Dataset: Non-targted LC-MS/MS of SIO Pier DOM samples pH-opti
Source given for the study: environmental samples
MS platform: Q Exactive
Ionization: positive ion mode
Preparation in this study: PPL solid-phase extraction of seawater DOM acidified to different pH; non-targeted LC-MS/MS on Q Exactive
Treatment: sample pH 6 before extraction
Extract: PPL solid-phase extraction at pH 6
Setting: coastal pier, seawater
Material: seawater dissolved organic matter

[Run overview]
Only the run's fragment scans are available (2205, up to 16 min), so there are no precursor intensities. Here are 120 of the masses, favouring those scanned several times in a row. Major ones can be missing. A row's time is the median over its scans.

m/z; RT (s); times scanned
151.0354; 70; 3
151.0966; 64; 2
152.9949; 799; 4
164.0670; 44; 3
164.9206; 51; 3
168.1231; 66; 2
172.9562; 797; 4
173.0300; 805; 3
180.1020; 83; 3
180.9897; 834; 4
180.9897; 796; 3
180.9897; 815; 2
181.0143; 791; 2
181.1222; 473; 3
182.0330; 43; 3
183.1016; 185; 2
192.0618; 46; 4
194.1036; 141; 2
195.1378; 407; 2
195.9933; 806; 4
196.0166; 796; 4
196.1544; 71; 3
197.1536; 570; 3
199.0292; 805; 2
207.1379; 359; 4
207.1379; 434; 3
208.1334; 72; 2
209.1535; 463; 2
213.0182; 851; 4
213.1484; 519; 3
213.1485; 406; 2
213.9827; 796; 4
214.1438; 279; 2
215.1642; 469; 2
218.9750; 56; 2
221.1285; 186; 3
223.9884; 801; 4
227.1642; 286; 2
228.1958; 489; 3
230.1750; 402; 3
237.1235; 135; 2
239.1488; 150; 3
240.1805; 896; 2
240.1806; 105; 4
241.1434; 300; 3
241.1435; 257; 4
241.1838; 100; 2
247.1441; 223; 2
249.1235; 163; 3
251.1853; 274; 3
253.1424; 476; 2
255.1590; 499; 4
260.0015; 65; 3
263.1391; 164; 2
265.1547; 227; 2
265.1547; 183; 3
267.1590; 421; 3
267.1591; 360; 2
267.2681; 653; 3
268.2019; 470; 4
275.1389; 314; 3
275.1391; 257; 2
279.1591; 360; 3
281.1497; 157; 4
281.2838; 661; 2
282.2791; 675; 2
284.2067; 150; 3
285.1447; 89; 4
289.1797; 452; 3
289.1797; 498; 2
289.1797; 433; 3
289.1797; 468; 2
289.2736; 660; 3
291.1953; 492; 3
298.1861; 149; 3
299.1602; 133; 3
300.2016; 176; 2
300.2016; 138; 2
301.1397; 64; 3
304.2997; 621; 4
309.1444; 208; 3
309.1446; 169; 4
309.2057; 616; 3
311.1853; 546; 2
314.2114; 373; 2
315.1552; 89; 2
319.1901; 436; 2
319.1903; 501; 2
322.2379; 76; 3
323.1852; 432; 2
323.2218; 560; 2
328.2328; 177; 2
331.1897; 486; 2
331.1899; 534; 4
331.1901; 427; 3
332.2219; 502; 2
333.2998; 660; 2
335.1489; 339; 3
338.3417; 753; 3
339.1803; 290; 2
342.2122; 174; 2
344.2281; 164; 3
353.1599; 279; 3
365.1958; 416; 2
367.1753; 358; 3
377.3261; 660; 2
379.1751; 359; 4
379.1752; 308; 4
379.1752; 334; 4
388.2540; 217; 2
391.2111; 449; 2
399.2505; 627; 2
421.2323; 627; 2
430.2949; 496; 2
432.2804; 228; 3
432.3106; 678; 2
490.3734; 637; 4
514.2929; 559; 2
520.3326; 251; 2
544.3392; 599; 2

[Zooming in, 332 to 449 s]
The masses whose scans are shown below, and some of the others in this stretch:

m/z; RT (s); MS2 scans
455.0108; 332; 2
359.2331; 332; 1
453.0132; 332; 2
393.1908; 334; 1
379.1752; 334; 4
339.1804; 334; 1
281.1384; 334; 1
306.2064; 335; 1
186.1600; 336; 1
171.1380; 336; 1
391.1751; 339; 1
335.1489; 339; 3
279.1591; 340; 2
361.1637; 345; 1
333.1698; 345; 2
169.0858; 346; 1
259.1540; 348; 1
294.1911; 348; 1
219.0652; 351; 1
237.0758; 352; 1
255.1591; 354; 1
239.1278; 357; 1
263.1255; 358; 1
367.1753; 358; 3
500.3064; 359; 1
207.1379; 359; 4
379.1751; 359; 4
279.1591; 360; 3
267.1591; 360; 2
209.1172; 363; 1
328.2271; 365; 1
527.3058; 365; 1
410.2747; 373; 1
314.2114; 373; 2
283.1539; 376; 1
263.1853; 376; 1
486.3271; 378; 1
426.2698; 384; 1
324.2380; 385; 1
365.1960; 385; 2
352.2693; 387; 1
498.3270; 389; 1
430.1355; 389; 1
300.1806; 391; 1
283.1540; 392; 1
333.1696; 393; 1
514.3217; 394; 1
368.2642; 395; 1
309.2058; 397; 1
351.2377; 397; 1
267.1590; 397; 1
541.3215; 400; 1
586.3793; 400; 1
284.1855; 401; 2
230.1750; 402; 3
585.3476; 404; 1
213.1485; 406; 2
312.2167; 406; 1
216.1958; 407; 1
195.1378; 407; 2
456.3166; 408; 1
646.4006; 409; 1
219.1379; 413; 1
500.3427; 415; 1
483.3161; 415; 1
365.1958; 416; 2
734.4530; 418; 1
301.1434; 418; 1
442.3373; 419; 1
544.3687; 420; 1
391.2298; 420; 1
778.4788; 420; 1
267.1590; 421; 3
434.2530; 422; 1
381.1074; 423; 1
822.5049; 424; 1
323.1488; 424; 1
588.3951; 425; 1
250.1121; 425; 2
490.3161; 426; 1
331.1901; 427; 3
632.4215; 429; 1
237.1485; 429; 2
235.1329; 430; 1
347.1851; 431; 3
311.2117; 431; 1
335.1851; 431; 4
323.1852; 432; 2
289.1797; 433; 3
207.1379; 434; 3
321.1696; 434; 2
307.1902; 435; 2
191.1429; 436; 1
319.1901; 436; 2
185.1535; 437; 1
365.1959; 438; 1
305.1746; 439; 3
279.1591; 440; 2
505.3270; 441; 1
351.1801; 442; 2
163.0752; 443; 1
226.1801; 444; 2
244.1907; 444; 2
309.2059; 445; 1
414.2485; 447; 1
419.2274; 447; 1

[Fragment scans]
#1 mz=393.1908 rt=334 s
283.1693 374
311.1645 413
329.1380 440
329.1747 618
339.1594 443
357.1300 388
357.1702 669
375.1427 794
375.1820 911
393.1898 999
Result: Ion C21H29O7+, likely [M+H]+ of C21H28O7; structure open. Class: Prenol lipids.
Peak formulas, by exact mass: m/z 393.1898 precursor | m/z 357.1702 C21H25O5+ (loss of 2 H2O) | m/z 339.1594 C21H23O4+ (loss of 3 H2O) | m/z 329.1747 C20H25O4+ (loss of CH2O2 + H2O) | m/z 329.1380 C19H21O5+ | m/z 311.1645 C20H23O3+ | m/z 283.1693 C19H23O2+ (loss of C2H6O5)

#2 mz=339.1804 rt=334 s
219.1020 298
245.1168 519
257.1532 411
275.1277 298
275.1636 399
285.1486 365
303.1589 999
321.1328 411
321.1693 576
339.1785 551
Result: Ion C18H27O6+, likely [M+H]+ of C18H26O6; structure open.
Peak formulas, by exact mass: m/z 339.1785 precursor | m/z 321.1693 C18H25O5+ (loss of H2O) | m/z 303.1589 C18H23O4+ (loss of 2 H2O) | m/z 285.1486 C18H21O3+ (loss of 3 H2O) | m/z 275.1636 C17H23O3+ (loss of CH2O2 + H2O) | m/z 275.1277 C16H19O4+ | m/z 257.1532 C17H21O2+ | m/z 245.1168 C15H17O3+ | m/z 219.1020 C13H15O3+ (loss of C5H12O3)

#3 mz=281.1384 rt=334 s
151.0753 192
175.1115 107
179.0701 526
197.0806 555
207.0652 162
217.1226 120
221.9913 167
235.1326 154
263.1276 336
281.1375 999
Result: Ion C15H21O5+, likely [M+H]+ of C15H20O5; structure open.
Peak formulas, by exact mass: m/z 281.1375 precursor | m/z 263.1276 C15H19O4+ (loss of H2O) | m/z 235.1326 C14H19O3+ (loss of CH2O2) | m/z 217.1226 C14H17O2+ (loss of CH2O2 + H2O) | m/z 207.0652 C11H11O4+ (loss of C4H10O) | m/z 197.0806 C10H13O4+ (loss of C5H8O) | m/z 179.0701 C10H11O3+ (loss of C5H10O2) | m/z 175.1115 C12H15O+ (loss of C3H6O4) | m/z 151.0753 C9H11O2+ (loss of C6H10O3)

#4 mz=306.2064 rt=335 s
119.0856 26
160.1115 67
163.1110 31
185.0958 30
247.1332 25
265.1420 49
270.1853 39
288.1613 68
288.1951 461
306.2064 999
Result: Best ion formula, uncertain: C18H28NO3+.
Peak formulas, by exact mass: m/z 306.2064 precursor | m/z 288.1951 C18H26NO2+ (loss of H2O) | m/z 270.1853 C18H24NO+ (loss of 2 H2O) | m/z 247.1332 C15H19O3+ (loss of C3H9N) | m/z 163.1110 C11H15O+ (loss of C7H13NO2) | m/z 160.1115 C11H14N+ (loss of C7H14O3) | m/z 119.0856 C9H11+ (loss of C9H17NO3)

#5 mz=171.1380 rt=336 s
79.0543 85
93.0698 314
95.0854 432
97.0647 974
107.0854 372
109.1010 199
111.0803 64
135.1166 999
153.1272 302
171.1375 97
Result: The ion is C10H19O2+.
Peak formulas, by exact mass: m/z 171.1375 precursor | m/z 153.1272 C10H17O+ (loss of H2O) | m/z 135.1166 C10H15+ (loss of 2 H2O) | m/z 111.0803 C7H11O+ (loss of C3H8O) | m/z 109.1010 C8H13+ (loss of C2H6O2) | m/z 107.0854 C8H11+ | m/z 97.0647 C6H9O+ (loss of C4H10O) | m/z 95.0854 C7H11+ (loss of C3H8O2) | m/z 93.0698 C7H9+ | m/z 79.0543 C6H7+

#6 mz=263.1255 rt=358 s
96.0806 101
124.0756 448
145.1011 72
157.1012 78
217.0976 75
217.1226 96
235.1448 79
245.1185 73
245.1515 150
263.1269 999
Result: Fragments with one fitting formula: 124.0756 C7H10NO+, 96.0806 C6H10N+. Formula: undetermined. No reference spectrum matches.

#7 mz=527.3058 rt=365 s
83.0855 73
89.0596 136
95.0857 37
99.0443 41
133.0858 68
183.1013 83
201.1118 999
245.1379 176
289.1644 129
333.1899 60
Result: Likely O=C(CCCCCCC(=O)OCCOCCOCCOCCO)OCCOCCOCCOCCO (C24H46O12, [M+H]+).
Candidates for C24H46O12 [M+H]+, with the chance of each: O=C(CCCCCCC(=O)OCCOCCOCCOCCO)OCCOCCOCCOCCO: 73% | other: 27%
Peak formulas, by exact mass: m/z 333.1899 C16H29O7+ (loss of C8H18O5) | m/z 289.1644 C14H25O6+ | m/z 245.1379 C12H21O5+ | m/z 201.1118 C10H17O4+ | m/z 183.1013 C10H15O3+ | m/z 133.0858 C6H13O3+ | m/z 99.0443 C5H7O2+ | m/z 89.0596 C4H9O2+ | m/z 83.0855 C6H11+

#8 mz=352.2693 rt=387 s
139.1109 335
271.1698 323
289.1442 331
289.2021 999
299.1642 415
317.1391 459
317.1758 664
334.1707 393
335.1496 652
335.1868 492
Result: Best ion formula, uncertain: C17H38NO6+. This spectrum alone may not be enough to confirm it. Much of the strong signal is not assigned to this ion.

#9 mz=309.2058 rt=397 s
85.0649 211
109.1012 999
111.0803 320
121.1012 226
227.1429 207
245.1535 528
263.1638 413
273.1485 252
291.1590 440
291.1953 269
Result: Best ion formula, uncertain: C18H29O4+.
Peak formulas, by exact mass: m/z 291.1953 C18H27O3+ (loss of H2O) | m/z 263.1638 C16H23O3+ (loss of C2H6O) | m/z 245.1535 C16H21O2+ | m/z 227.1429 C16H19O+ | m/z 121.1012 C9H13+ (loss of C9H16O4) | m/z 111.0803 C7H11O+ (loss of C11H18O3) | m/z 109.1012 C8H13+ | m/z 85.0649 C5H9O+

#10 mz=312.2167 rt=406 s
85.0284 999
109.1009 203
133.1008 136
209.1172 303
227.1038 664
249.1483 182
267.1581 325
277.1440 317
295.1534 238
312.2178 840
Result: The ion is C17H30NO4+. Class: Fatty Acyls. This scan alone may not settle the call.
Peak formulas, by exact mass: m/z 312.2178 precursor | m/z 267.1581 C15H23O4+ (loss of C2H7N) | m/z 249.1483 C15H21O3+ | m/z 209.1172 C12H17O3+ (loss of C5H13NO) | m/z 133.1008 C10H13+ (loss of C7H17NO4) | m/z 109.1009 C8H13+ | m/z 85.0284 C4H5O2+

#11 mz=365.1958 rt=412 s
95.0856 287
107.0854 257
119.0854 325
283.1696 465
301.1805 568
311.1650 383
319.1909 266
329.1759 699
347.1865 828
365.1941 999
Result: Ion C20H29O6+, likely [M+H]+ of C20H28O6; structure open. This scan alone may not settle the call.
Candidates for C20H28O6 [M+H]+, with the chance of each: Amarolide, CC1CC(O)C(=O)C2(C)C1CC1OC(=O)CC3C(C)C(=O)C(O)C2C13C: 7% | Penioxalicin, C=C1CC2OC(=O)C(C)C2C(C)(CC(=O)O)C1CCC(C)=C(C)C(=O)O: 6% | other: 87%
Peak formulas, by exact mass: m/z 365.1941 precursor | m/z 319.1909 C19H27O4+ (loss of CH2O2) | m/z 301.1805 C19H25O3+ (loss of CH2O2 + H2O) | m/z 283.1696 C19H23O2+ | m/z 119.0854 C9H11+ | m/z 107.0854 C8H11+ | m/z 95.0856 C7H11+

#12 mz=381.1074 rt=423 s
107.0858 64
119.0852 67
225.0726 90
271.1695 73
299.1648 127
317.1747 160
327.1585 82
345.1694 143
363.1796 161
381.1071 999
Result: Fragments with one fitting formula: 119.0852 C9H11+, 107.0858 C8H11+. Formula: undetermined. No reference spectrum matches.

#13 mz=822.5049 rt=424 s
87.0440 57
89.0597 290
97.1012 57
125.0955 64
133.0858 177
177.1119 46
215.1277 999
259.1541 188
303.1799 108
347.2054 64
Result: Ion C37H76NO18+, likely [M+NH4]+ of C37H72O18; structure open.
Candidates for C37H72O18 [M+NH4]+, with the chance of each: O=C(O)CCCCCCCC(=O)OCCOCCOCCOCCOCCOCCOCCOCCOCCOCCOCCOCCOCCOCCO (in silico): 17% | other: 83%
Peak formulas, by exact mass: m/z 347.2054 C17H31O7+ | m/z 303.1799 C15H27O6+ | m/z 259.1541 C13H23O5+ | m/z 215.1277 C11H19O4+ | m/z 177.1119 C8H17O4+ | m/z 133.0858 C6H13O3+ | m/z 125.0955 C8H13O+ | m/z 97.1012 C7H13+ | m/z 89.0597 C4H9O2+ | m/z 87.0440 C4H7O2+

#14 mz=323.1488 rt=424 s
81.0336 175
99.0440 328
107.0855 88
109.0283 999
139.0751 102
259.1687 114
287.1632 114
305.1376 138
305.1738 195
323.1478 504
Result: Ion C17H23O6+, likely [M+H]+ of C17H22O6; structure open.
Peak formulas, by exact mass: m/z 323.1478 precursor | m/z 305.1376 C17H21O5+ (loss of H2O) | m/z 139.0751 C8H11O2+ (loss of C9H12O4) | m/z 109.0283 C6H5O2+ | m/z 107.0855 C8H11+ | m/z 99.0440 C5H7O2+ | m/z 81.0336 C5H5O+

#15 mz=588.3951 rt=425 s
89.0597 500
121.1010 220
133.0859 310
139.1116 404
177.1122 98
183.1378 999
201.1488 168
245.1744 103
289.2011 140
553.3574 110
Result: Ion C27H58NO12+, likely [M+NH4]+ of C27H54O12; structure open.
Peak formulas, by exact mass: m/z 553.3574 C27H53O11+ (loss of H2O + NH3) | m/z 289.2011 C15H29O5+ | m/z 245.1744 C13H25O4+ | m/z 201.1488 C11H21O3+ | m/z 183.1378 C11H19O2+ | m/z 177.1122 C8H17O4+ | m/z 139.1116 C9H15O+ | m/z 133.0859 C6H13O3+ | m/z 121.1010 C9H13+ | m/z 89.0597 C4H9O2+

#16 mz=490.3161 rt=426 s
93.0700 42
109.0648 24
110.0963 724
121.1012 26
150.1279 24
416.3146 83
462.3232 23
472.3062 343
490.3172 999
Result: The ion is C28H44NO6+.
Peak formulas, by exact mass: m/z 490.3172 precursor | m/z 472.3062 C28H42NO5+ (loss of H2O) | m/z 416.3146 C26H42NO3+ (loss of C2H2O3) | m/z 110.0963 C7H12N+ | m/z 93.0700 C7H9+

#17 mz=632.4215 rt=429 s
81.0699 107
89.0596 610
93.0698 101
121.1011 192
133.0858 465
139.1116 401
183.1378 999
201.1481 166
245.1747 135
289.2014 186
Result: Ion C29H62NO13+, likely [M+NH4]+ of C29H58O13; structure open.
Peak formulas, by exact mass: m/z 289.2014 C15H29O5+ | m/z 245.1747 C13H25O4+ | m/z 201.1481 C11H21O3+ | m/z 183.1378 C11H19O2+ | m/z 139.1116 C9H15O+ | m/z 133.0858 C6H13O3+ | m/z 121.1011 C9H13+ | m/z 93.0698 C7H9+ | m/z 89.0596 C4H9O2+ | m/z 81.0699 C6H9+

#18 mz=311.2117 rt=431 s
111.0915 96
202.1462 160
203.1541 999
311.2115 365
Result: Best ion formula, uncertain: C20H27N2O+.
Peak formulas, by exact mass: m/z 311.2115 precursor | m/z 203.1541 C13H19N2+ (loss of C7H8O) | m/z 202.1462 C13H18N2+• | m/z 111.0915 C6H11N2+

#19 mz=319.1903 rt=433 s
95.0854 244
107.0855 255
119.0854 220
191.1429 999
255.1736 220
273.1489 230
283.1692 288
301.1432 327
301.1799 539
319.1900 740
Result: The ion is C19H27O4+.
Peak formulas, by exact mass: m/z 319.1900 precursor | m/z 301.1799 C19H25O3+ (loss of H2O) | m/z 283.1692 C19H23O2+ (loss of 2 H2O) | m/z 273.1489 C17H21O3+ (loss of C2H6O) | m/z 255.1736 C18H23O+ (loss of CH2O2 + H2O) | m/z 191.1429 C13H19O+ (loss of C6H8O3) | m/z 119.0854 C9H11+ | m/z 107.0855 C8H11+ | m/z 95.0854 C7H11+

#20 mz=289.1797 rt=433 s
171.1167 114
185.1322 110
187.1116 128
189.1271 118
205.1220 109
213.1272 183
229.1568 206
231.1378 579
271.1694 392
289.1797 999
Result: The ion is C18H25O3+.
Peak formulas, by exact mass: m/z 289.1797 precursor | m/z 271.1694 C18H23O2+ (loss of H2O) | m/z 231.1378 C15H19O2+ (loss of C3H6O) | m/z 213.1272 C15H17O+ (loss of C3H8O2) | m/z 205.1220 C13H17O2+ (loss of C5H8O) | m/z 189.1271 C13H17O+ (loss of C5H8O2) | m/z 187.1116 C13H15O+ (loss of C5H10O2) | m/z 185.1322 C14H17+ (loss of C4H8O3) | m/z 171.1167 C13H15+ (loss of C5H10O3)

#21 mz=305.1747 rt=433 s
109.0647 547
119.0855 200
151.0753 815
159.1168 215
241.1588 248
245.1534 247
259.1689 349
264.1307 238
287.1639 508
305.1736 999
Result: The ion is C18H25O4+.
Peak formulas, by exact mass: m/z 305.1736 precursor | m/z 287.1639 C18H23O3+ (loss of H2O) | m/z 259.1689 C17H23O2+ (loss of CH2O2) | m/z 245.1534 C16H21O2+ (loss of C2H4O2) | m/z 241.1588 C17H21O+ (loss of CH2O2 + H2O) | m/z 159.1168 C12H15+ (loss of C6H10O4) | m/z 151.0753 C9H11O2+ (loss of C9H14O2) | m/z 119.0855 C9H11+ (loss of C9H14O4) | m/z 109.0647 C7H9O+ (loss of C11H16O3)

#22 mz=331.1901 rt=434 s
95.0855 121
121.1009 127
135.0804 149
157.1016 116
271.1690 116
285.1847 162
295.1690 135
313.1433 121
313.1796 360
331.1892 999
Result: The ion is C20H27O4+.
Peak formulas, by exact mass: m/z 331.1892 precursor | m/z 313.1796 C20H25O3+ (loss of H2O) | m/z 295.1690 C20H23O2+ (loss of 2 H2O) | m/z 285.1847 C19H25O2+ (loss of CH2O2) | m/z 271.1690 C18H23O2+ (loss of C2H4O2) | m/z 157.1016 C12H13+ (loss of C8H14O4) | m/z 135.0804 C9H11O+ (loss of C11H16O3) | m/z 121.1009 C9H13+ | m/z 95.0855 C7H11+

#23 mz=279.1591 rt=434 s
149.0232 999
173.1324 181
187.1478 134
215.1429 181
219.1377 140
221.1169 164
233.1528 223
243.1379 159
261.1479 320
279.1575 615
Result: Ion C16H23O4+, likely [M+H]+ of C16H22O4; structure open.
Candidates for C16H22O4 [M+H]+, with the chance of each: Dibutyl phthalate, CCCCOC(=O)c1ccccc1C(=O)OCCCC: 16% | other: 84%
Peak formulas, by exact mass: m/z 279.1575 precursor | m/z 261.1479 C16H21O3+ (loss of H2O) | m/z 243.1379 C16H19O2+ (loss of 2 H2O) | m/z 233.1528 C15H21O2+ (loss of CH2O2) | m/z 221.1169 C13H17O3+ (loss of C3H6O) | m/z 219.1377 C14H19O2+ (loss of C2H4O2) | m/z 215.1429 C15H19O+ (loss of CH2O2 + H2O) | m/z 187.1478 C14H19+ (loss of C2H4O4) | m/z 173.1324 C13H17+ (loss of C3H6O4) | m/z 149.0232 C8H5O3+ (loss of C8H18O)

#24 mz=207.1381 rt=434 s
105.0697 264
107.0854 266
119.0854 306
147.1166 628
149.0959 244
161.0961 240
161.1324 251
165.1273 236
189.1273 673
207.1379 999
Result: The ion is C13H19O2+.
Peak formulas, by exact mass: m/z 207.1379 precursor | m/z 189.1273 C13H17O+ (loss of H2O) | m/z 165.1273 C11H17O+ (loss of C2H2O) | m/z 161.1324 C12H17+ (loss of CH2O2) | m/z 161.0961 C11H13O+ (loss of C2H6O) | m/z 149.0959 C10H13O+ (loss of C3H6O) | m/z 147.1166 C11H15+ (loss of C2H4O2) | m/z 119.0854 C9H11+ (loss of C4H8O2) | m/z 107.0854 C8H11+ (loss of C5H8O2) | m/z 105.0697 C8H9+ (loss of C5H10O2)

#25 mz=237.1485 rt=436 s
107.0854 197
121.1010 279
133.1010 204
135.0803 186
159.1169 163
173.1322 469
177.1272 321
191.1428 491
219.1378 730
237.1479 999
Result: Ion C14H21O3+, likely [M+H]+ of C14H20O3; structure open.
Peak formulas, by exact mass: m/z 237.1479 precursor | m/z 219.1378 C14H19O2+ (loss of H2O) | m/z 191.1428 C13H19O+ (loss of CH2O2) | m/z 177.1272 C12H17O+ (loss of C2H4O2) | m/z 173.1322 C13H17+ (loss of CH2O2 + H2O) | m/z 159.1169 C12H15+ (loss of C2H6O3) | m/z 135.0803 C9H11O+ (loss of C5H10O2) | m/z 133.1010 C10H13+ (loss of C4H8O3) | m/z 121.1010 C9H13+ (loss of C5H8O3) | m/z 107.0854 C8H11+ (loss of C6H10O3)

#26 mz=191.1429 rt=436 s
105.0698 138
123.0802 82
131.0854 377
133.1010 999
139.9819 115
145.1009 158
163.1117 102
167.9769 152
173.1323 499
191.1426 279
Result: The ion is C13H19O+.
Peak formulas, by exact mass: m/z 191.1426 precursor | m/z 173.1323 C13H17+ (loss of H2O) | m/z 163.1117 C11H15O+ (loss of C2H4) | m/z 145.1009 C11H13+ (loss of C2H6O) | m/z 133.1010 C10H13+ (loss of C3H6O) | m/z 131.0854 C10H11+ (loss of C3H8O) | m/z 123.0802 C8H11O+ (loss of C5H8) | m/z 105.0698 C8H9+ (loss of C5H10O)

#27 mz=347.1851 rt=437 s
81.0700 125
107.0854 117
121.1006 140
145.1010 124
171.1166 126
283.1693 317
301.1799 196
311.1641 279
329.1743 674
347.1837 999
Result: The ion is C20H27O5+.
Peak formulas, by exact mass: m/z 347.1837 precursor | m/z 329.1743 C20H25O4+ (loss of H2O) | m/z 311.1641 C20H23O3+ (loss of 2 H2O) | m/z 301.1799 C19H25O3+ (loss of CH2O2) | m/z 283.1693 C19H23O2+ (loss of CH2O2 + H2O) | m/z 171.1166 C13H15+ (loss of C7H12O5) | m/z 145.1010 C11H13+ | m/z 121.1006 C9H13+ | m/z 107.0854 C8H11+ | m/z 81.0700 C6H9+

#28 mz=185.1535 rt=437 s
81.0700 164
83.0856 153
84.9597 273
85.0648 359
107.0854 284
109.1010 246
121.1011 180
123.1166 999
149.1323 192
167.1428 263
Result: Ion C11H21O2+, likely [M+H]+ of C11H20O2; structure open.
Peak formulas, by exact mass: m/z 167.1428 C11H19O+ (loss of H2O) | m/z 149.1323 C11H17+ (loss of 2 H2O) | m/z 123.1166 C9H15+ (loss of C2H6O2) | m/z 121.1011 C9H13+ | m/z 109.1010 C8H13+ (loss of C3H8O2) | m/z 107.0854 C8H11+ | m/z 85.0648 C5H9O+ (loss of C6H12O) | m/z 83.0856 C6H11+ (loss of C5H10O2) | m/z 81.0700 C6H9+ (loss of C5H12O2)

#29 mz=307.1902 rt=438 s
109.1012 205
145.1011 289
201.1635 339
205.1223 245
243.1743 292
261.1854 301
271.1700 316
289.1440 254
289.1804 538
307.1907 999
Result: The ion is C18H27O4+.
Peak formulas, by exact mass: m/z 307.1907 precursor | m/z 289.1804 C18H25O3+ (loss of H2O) | m/z 271.1700 C18H23O2+ (loss of 2 H2O) | m/z 261.1854 C17H25O2+ (loss of CH2O2) | m/z 243.1743 C17H23O+ (loss of CH2O2 + H2O) | m/z 205.1223 C13H17O2+ (loss of C5H10O2) | m/z 201.1635 C15H21+ (loss of C3H6O4) | m/z 145.1011 C11H13+ (loss of C7H14O4) | m/z 109.1012 C8H13+ (loss of C10H14O4)

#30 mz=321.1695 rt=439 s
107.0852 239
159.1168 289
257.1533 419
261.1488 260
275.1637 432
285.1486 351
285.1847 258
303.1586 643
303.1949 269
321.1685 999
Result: Ion C18H25O5+, likely [M+H]+ of C18H24O5; structure open.
Peak formulas, by exact mass: m/z 321.1685 precursor | m/z 303.1586 C18H23O4+ (loss of H2O) | m/z 285.1486 C18H21O3+ (loss of 2 H2O) | m/z 275.1637 C17H23O3+ (loss of CH2O2) | m/z 261.1488 C16H21O3+ (loss of C2H4O2) | m/z 257.1533 C17H21O2+ (loss of CH2O2 + H2O) | m/z 159.1168 C12H15+ (loss of C6H10O5) | m/z 107.0852 C8H11+

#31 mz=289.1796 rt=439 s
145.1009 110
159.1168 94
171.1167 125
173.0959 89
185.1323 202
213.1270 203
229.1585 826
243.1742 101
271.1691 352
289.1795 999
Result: The ion is C18H25O3+.
Peak formulas, by exact mass: m/z 289.1795 precursor | m/z 271.1691 C18H23O2+ (loss of H2O) | m/z 243.1742 C17H23O+ (loss of CH2O2) | m/z 229.1585 C16H21O+ (loss of C2H4O2) | m/z 213.1270 C15H17O+ (loss of C3H8O2) | m/z 185.1323 C14H17+ (loss of C4H8O3) | m/z 173.0959 C12H13O+ (loss of C6H12O2) | m/z 171.1167 C13H15+ (loss of C5H10O3) | m/z 159.1168 C12H15+ (loss of C6H10O3) | m/z 145.1009 C11H13+ (loss of C7H12O3)

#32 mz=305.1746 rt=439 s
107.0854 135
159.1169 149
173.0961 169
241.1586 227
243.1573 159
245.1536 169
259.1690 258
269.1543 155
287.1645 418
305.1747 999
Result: The ion is C18H25O4+.
Peak formulas, by exact mass: m/z 305.1747 precursor | m/z 287.1645 C18H23O3+ (loss of H2O) | m/z 269.1543 C18H21O2+ (loss of 2 H2O) | m/z 259.1690 C17H23O2+ (loss of CH2O2) | m/z 245.1536 C16H21O2+ (loss of C2H4O2) | m/z 241.1586 C17H21O+ (loss of CH2O2 + H2O) | m/z 173.0961 C12H13O+ (loss of C6H12O3) | m/z 159.1169 C12H15+ (loss of C6H10O4) | m/z 107.0854 C8H11+ (loss of C10H14O4)

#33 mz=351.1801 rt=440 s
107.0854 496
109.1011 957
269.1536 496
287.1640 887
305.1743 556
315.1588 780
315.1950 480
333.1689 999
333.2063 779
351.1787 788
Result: Ion C19H27O6+, likely [M+H]+ of C19H26O6; structure open.
Peak formulas, by exact mass: m/z 351.1787 precursor | m/z 333.1689 C19H25O5+ (loss of H2O) | m/z 315.1588 C19H23O4+ (loss of 2 H2O) | m/z 305.1743 C18H25O4+ (loss of CH2O2) | m/z 287.1640 C18H23O3+ (loss of CH2O2 + H2O) | m/z 269.1536 C18H21O2+ | m/z 109.1011 C8H13+ | m/z 107.0854 C8H11+

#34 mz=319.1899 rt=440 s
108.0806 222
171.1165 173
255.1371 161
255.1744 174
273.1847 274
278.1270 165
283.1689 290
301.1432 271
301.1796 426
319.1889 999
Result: The ion is C19H27O4+.
Peak formulas, by exact mass: m/z 319.1889 precursor | m/z 301.1796 C19H25O3+ (loss of H2O) | m/z 283.1689 C19H23O2+ (loss of 2 H2O) | m/z 273.1847 C18H25O2+ (loss of CH2O2) | m/z 255.1744 C18H23O+ (loss of CH2O2 + H2O) | m/z 255.1371 C17H19O2+ | m/z 171.1165 C13H15+ (loss of C6H12O4)

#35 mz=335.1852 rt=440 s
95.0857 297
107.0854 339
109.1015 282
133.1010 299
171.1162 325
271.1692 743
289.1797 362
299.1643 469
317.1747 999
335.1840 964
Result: The ion is C19H27O5+.
Peak formulas, by exact mass: m/z 335.1840 precursor | m/z 317.1747 C19H25O4+ (loss of H2O) | m/z 299.1643 C19H23O3+ (loss of 2 H2O) | m/z 289.1797 C18H25O3+ (loss of CH2O2) | m/z 271.1692 C18H23O2+ (loss of CH2O2 + H2O) | m/z 171.1162 C13H15+ (loss of C6H12O5) | m/z 133.1010 C10H13+ | m/z 109.1015 C8H13+ | m/z 107.0854 C8H11+ | m/z 95.0857 C7H11+

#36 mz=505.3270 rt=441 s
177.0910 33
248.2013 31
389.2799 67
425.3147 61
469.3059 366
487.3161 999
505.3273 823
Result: The ion is C28H45N2O6+.
Peak formulas, by exact mass: m/z 505.3273 precursor | m/z 487.3161 C28H43N2O5+ (loss of H2O) | m/z 469.3059 C28H41N2O4+ (loss of 2 H2O) | m/z 425.3147 C27H41N2O2+ (loss of CH4O4) | m/z 389.2799 C23H37N2O3+ (loss of C5H8O3)

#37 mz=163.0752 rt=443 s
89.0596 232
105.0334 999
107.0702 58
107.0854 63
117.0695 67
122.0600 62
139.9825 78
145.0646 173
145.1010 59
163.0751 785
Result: The ion is C10H11O2+.
Peak formulas, by exact mass: m/z 163.0751 precursor | m/z 145.0646 C10H9O+ (loss of H2O) | m/z 117.0695 C9H9+ (loss of CH2O2) | m/z 107.0854 C8H11+ (loss of C2O2) | m/z 105.0334 C7H5O+ (loss of C3H6O)

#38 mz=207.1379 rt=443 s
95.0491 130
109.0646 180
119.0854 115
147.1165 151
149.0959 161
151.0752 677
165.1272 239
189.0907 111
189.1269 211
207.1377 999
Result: The ion is C13H19O2+.
Peak formulas, by exact mass: m/z 207.1377 precursor | m/z 189.1269 C13H17O+ (loss of H2O) | m/z 165.1272 C11H17O+ (loss of C2H2O) | m/z 151.0752 C9H11O2+ (loss of C4H8) | m/z 149.0959 C10H13O+ (loss of C3H6O) | m/z 147.1165 C11H15+ (loss of C2H4O2) | m/z 119.0854 C9H11+ (loss of C4H8O2) | m/z 109.0646 C7H9O+ (loss of C6H10O) | m/z 95.0491 C6H7O+ (loss of C7H12O)

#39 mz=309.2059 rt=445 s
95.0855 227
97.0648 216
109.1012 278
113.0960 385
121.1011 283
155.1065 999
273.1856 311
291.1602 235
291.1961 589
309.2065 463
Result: The ion is C18H29O4+.
Peak formulas, by exact mass: m/z 309.2065 precursor | m/z 291.1961 C18H27O3+ (loss of H2O) | m/z 273.1856 C18H25O2+ (loss of 2 H2O) | m/z 155.1065 C9H15O2+ (loss of C9H14O2) | m/z 121.1011 C9H13+ (loss of C9H16O4) | m/z 113.0960 C7H13O+ (loss of C11H16O3) | m/z 109.1012 C8H13+ | m/z 97.0648 C6H9O+ | m/z 95.0855 C7H11+

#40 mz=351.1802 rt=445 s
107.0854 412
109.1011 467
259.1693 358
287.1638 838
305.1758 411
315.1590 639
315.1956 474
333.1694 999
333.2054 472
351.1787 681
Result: Ion C19H27O6+, likely [M+H]+ of C19H26O6; structure open.
Peak formulas, by exact mass: m/z 351.1787 precursor | m/z 333.1694 C19H25O5+ (loss of H2O) | m/z 315.1590 C19H23O4+ (loss of 2 H2O) | m/z 287.1638 C18H23O3+ (loss of CH2O2 + H2O) | m/z 259.1693 C17H23O2+ (loss of C2H4O4) | m/z 109.1011 C8H13+ | m/z 107.0854 C8H11+

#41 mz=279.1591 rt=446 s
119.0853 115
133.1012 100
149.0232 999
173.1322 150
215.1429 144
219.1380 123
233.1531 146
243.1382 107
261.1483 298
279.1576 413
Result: Ion C16H23O4+, likely [M+H]+ of C16H22O4; structure open.
Candidates for C16H22O4 [M+H]+, with the chance of each: Dibutyl phthalate, CCCCOC(=O)c1ccccc1C(=O)OCCCC: 16% | other: 84%
Peak formulas, by exact mass: m/z 279.1576 precursor | m/z 261.1483 C16H21O3+ (loss of H2O) | m/z 243.1382 C16H19O2+ (loss of 2 H2O) | m/z 233.1531 C15H21O2+ (loss of CH2O2) | m/z 219.1380 C14H19O2+ (loss of C2H4O2) | m/z 215.1429 C15H19O+ (loss of CH2O2 + H2O) | m/z 173.1322 C13H17+ (loss of C3H6O4) | m/z 149.0232 C8H5O3+ (loss of C8H18O) | m/z 133.1012 C10H13+ (loss of C6H10O4) | m/z 119.0853 C9H11+ (loss of C7H12O4)

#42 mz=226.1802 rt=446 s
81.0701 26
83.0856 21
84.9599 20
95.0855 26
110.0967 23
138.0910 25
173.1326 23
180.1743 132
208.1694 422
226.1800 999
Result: The ion is C13H24NO2+.
Peak formulas, by exact mass: m/z 226.1800 precursor | m/z 208.1694 C13H22NO+ (loss of H2O) | m/z 180.1743 C12H22N+ (loss of CH2O2) | m/z 173.1326 C13H17+ (loss of 2 H2O + NH3) | m/z 138.0910 C8H12NO+ (loss of C5H12O) | m/z 110.0967 C7H12N+ (loss of C6H12O2) | m/z 95.0855 C7H11+ (loss of C6H13NO2) | m/z 83.0856 C6H11+ (loss of C7H13NO2) | m/z 81.0701 C6H9+ (loss of C7H15NO2)

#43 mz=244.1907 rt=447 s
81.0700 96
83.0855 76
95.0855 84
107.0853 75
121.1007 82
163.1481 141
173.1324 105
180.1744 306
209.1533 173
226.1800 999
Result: The ion is C13H26NO3+. Class: Fatty Acyls.
Peak formulas, by exact mass: m/z 226.1800 C13H24NO2+ (loss of H2O) | m/z 209.1533 C13H21O2+ (loss of H2O + NH3) | m/z 180.1744 C12H22N+ (loss of CH2O2 + H2O) | m/z 173.1324 C13H17+ | m/z 163.1481 C12H19+ | m/z 121.1007 C9H13+ | m/z 107.0853 C8H11+ | m/z 95.0855 C7H11+ (loss of C6H15NO3) | m/z 83.0855 C6H11+ (loss of C7H15NO3) | m/z 81.0700 C6H9+ (loss of C7H17NO3)

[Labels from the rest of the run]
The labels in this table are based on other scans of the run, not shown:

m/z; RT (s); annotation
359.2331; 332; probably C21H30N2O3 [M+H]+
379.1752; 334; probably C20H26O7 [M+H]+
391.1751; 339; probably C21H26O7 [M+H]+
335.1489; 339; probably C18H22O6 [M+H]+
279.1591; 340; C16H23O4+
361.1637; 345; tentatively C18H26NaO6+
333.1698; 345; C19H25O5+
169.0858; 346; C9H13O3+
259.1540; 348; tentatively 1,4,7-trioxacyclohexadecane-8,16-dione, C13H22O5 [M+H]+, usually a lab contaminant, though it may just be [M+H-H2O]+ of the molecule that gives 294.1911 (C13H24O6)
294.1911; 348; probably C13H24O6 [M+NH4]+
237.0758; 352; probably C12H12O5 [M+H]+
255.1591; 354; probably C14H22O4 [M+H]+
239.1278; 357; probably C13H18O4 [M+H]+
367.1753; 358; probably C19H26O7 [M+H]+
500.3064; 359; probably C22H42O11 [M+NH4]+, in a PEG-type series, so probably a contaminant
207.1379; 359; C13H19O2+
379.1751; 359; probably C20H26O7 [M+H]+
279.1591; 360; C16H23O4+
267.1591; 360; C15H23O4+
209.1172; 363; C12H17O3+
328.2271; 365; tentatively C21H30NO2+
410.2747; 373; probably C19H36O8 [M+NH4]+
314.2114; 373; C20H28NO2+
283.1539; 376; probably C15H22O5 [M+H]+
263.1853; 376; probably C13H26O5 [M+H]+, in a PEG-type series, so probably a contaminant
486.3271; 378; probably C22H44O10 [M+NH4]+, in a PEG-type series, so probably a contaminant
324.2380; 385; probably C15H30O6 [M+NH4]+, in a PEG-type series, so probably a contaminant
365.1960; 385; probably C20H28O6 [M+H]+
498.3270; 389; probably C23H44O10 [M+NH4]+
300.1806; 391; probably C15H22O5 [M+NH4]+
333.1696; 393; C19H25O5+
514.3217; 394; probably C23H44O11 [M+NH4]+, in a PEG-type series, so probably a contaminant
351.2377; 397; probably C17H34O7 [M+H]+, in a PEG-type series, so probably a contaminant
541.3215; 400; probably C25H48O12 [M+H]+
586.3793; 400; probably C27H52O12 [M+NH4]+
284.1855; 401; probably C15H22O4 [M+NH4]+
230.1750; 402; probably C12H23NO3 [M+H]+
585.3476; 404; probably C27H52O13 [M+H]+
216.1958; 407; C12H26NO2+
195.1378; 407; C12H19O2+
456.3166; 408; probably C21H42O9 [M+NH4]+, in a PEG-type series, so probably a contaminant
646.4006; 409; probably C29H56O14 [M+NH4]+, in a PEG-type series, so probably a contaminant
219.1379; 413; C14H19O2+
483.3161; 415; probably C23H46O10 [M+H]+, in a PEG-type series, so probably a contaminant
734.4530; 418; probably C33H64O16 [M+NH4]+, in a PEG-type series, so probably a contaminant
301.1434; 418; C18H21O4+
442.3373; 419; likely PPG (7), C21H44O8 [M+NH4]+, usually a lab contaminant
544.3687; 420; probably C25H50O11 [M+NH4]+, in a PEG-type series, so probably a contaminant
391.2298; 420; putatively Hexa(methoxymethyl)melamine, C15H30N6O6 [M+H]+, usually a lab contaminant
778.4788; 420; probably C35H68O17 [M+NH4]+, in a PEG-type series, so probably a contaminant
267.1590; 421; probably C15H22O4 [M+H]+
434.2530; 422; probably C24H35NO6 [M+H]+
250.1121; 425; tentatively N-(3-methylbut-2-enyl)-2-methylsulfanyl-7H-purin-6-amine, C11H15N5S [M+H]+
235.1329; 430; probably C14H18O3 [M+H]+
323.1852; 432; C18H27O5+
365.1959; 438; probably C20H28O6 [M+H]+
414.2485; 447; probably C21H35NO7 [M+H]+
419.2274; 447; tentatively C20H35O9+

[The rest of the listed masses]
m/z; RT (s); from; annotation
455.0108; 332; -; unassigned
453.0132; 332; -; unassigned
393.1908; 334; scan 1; probably C21H28O7 [M+H]+
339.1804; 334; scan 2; probably C18H26O6 [M+H]+
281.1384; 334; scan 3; probably C15H20O5 [M+H]+
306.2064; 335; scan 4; tentatively C18H28NO3+
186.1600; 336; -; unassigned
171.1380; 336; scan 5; C10H19O2+
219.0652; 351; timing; probably [M+H-H2O]+ of the molecule that gives 237.0758 (C12H12O5)
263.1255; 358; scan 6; unassigned
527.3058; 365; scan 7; likely O=C(CCCCCCC(=O)OCCOCCOCCOCCO)OCCOCCOCCOCCO, C24H46O12 [M+H]+, usually a lab contaminant
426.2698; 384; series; likely a PEG-type polymer or detergent, one of a series 44.026 Da apart in neutral mass
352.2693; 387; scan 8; tentatively C17H38NO6+ (the spectrum may be mixed)
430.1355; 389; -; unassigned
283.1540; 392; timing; probably [M+H]+ of the molecule that gives 300.1806 (C15H22O5)
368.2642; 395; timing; probably [M+NH4]+ of the molecule that gives 351.2377 (C17H34O7), in a PEG-type series, so probably a contaminant
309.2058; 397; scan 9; tentatively C18H29O4+
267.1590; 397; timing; probably [M+H]+ of the molecule that gives 284.1855 (C15H22O4)
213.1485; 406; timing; probably [M+H-NH3]+ of the molecule that gives 230.1750 (C12H23NO3)
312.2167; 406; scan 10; probably C17H30NO4+
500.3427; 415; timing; probably [M+NH4]+ of the molecule that gives 483.3161 (C23H46O10), in a PEG-type series, so probably a contaminant
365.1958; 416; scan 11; probably C20H28O6 [M+H]+
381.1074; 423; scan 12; unassigned
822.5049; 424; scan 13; probably C37H72O18 [M+NH4]+, in a PEG-type series, so probably a contaminant
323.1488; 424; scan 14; probably C17H22O6 [M+H]+
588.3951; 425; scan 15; probably C27H54O12 [M+NH4]+, in a PEG-type series, so probably a contaminant
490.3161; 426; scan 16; C28H44NO6+
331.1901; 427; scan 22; C20H27O4+
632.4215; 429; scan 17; probably C29H58O13 [M+NH4]+, in a PEG-type series, so probably a contaminant
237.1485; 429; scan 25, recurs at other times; probably C14H20O3 [M+H]+ (perhaps background, or a peak's tail)
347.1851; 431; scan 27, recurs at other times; C20H27O5+ (perhaps background, or a peak's tail)
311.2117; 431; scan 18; tentatively C20H27N2O+
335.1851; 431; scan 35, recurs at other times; C19H27O5+ (perhaps background, or a peak's tail)
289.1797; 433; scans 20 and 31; C18H25O3+
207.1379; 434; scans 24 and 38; C13H19O2+
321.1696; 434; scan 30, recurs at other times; probably C18H24O5 [M+H]+ (perhaps background, or a peak's tail)
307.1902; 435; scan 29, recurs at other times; C18H27O4+ (perhaps background, or a peak's tail)
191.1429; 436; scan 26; C13H19O+
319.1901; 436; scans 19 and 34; C19H27O4+
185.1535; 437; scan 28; probably C11H20O2 [M+H]+
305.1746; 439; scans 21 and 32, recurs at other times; C18H25O4+ (perhaps background, or a peak's tail)
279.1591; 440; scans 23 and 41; probably C16H22O4 [M+H]+
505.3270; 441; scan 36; C28H45N2O6+
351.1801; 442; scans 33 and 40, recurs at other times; probably C19H26O6 [M+H]+ (perhaps background, or a peak's tail)
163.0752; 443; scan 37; C10H11O2+
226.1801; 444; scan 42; C13H24NO2+
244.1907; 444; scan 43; C13H26NO3+
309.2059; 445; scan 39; C18H29O4+

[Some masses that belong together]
- At 352 s, 2 masses probably come from one molecule, C12H12O5: 237.0758 [M+H]+ and 219.0652 [M+H-H2O]+.
- At 391 s, 2 masses probably come from one molecule, C15H22O5: 300.1806 [M+NH4]+ and 283.1540 [M+H]+.
- At 397 s, 2 masses probably come from one molecule, C17H34O7, in a PEG-type series, so probably a contaminant: 351.2377 [M+H]+ and 368.2642 [M+NH4]+.
- At 401 s, 2 masses probably come from one molecule, C15H22O4: 284.1855 [M+NH4]+ and 267.1590 [M+H]+.
- At 402 s, 2 masses probably come from one molecule, C12H23NO3: 230.1750 [M+H]+ and 213.1485 [M+H-NH3]+.
- At 415 s, 2 masses probably come from one molecule, C23H46O10, in a PEG-type series, so probably a contaminant: 483.3161 [M+H]+ and 500.3427 [M+NH4]+.